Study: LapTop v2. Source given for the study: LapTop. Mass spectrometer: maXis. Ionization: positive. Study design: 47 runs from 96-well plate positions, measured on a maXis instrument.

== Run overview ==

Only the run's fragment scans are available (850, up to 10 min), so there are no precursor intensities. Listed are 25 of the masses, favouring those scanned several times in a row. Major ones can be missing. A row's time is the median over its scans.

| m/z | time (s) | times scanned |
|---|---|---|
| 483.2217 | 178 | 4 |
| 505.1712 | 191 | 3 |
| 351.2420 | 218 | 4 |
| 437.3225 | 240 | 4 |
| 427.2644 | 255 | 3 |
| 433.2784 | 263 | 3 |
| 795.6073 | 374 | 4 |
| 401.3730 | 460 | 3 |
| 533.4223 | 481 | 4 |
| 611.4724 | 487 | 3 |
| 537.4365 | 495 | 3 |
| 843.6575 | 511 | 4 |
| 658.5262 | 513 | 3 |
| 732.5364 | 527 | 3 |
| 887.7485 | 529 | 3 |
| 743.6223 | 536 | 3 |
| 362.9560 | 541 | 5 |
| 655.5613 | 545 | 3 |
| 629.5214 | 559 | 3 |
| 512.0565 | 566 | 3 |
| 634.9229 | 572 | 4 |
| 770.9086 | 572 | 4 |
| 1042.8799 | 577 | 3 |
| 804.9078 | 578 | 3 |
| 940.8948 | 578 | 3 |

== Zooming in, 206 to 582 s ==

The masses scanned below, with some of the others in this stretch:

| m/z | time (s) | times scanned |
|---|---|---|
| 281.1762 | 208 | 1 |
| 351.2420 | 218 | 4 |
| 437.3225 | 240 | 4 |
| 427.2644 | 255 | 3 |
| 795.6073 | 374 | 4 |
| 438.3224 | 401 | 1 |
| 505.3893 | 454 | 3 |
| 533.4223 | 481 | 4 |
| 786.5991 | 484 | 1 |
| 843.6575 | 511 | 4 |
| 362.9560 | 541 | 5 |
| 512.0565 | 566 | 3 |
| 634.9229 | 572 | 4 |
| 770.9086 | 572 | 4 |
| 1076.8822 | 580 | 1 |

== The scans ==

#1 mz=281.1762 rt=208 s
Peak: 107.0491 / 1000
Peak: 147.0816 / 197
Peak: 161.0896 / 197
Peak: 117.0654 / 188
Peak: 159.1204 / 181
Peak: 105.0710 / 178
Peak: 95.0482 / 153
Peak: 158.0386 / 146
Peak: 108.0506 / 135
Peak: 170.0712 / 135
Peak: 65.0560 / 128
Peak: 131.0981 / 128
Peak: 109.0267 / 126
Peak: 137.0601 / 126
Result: Ion formula probably C16H25O4+. Much of the strong signal is not assigned to this ion.

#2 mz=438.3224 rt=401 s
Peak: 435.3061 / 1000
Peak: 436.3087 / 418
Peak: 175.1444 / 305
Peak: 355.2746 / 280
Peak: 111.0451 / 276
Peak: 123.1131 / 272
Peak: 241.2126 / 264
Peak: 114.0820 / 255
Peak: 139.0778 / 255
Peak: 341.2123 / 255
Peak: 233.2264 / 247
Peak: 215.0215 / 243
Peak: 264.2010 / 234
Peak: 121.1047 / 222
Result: Ion formula probably C25H44NO5+.

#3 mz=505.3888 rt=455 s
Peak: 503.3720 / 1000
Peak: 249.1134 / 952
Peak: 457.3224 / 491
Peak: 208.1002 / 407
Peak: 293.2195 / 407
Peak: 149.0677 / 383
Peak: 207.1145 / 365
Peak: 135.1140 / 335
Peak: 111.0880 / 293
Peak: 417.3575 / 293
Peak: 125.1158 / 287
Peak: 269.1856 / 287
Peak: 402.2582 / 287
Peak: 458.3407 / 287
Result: Ion formula probably C31H53O5+.

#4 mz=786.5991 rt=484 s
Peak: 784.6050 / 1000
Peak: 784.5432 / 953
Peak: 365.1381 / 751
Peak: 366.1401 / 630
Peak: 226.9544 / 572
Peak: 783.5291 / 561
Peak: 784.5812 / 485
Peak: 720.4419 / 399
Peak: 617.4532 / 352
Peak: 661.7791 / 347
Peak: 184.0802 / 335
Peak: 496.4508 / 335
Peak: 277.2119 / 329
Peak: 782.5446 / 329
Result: Ion formula probably C44H85NO8P+. This scan alone may not settle the call.

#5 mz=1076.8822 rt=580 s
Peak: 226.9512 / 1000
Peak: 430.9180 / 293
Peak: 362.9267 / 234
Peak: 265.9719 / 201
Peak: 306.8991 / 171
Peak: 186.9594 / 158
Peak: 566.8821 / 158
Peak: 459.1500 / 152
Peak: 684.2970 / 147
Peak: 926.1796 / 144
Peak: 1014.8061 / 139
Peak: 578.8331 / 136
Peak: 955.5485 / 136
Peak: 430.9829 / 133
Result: Ion formula probably C66H119NNaO8+. This ion alone may not settle the call. Much of the strong signal is not assigned to this ion.

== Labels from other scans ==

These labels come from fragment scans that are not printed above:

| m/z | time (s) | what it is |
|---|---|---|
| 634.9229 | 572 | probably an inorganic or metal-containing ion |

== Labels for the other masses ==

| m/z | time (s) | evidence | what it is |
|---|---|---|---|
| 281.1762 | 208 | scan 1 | tentatively C16H25O4+ (the spectrum may be mixed) |
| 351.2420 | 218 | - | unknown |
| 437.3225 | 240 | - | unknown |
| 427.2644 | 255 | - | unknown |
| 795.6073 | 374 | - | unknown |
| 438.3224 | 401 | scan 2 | tentatively C25H44NO5+ |
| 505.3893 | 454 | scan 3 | tentatively C31H53O5+ |
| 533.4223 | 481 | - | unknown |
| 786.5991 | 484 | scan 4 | tentatively C44H85NO8P+ |
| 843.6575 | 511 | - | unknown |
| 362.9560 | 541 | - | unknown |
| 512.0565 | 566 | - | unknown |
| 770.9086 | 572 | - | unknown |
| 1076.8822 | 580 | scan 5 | tentatively C66H119NNaO8+ (the spectrum may be mixed) |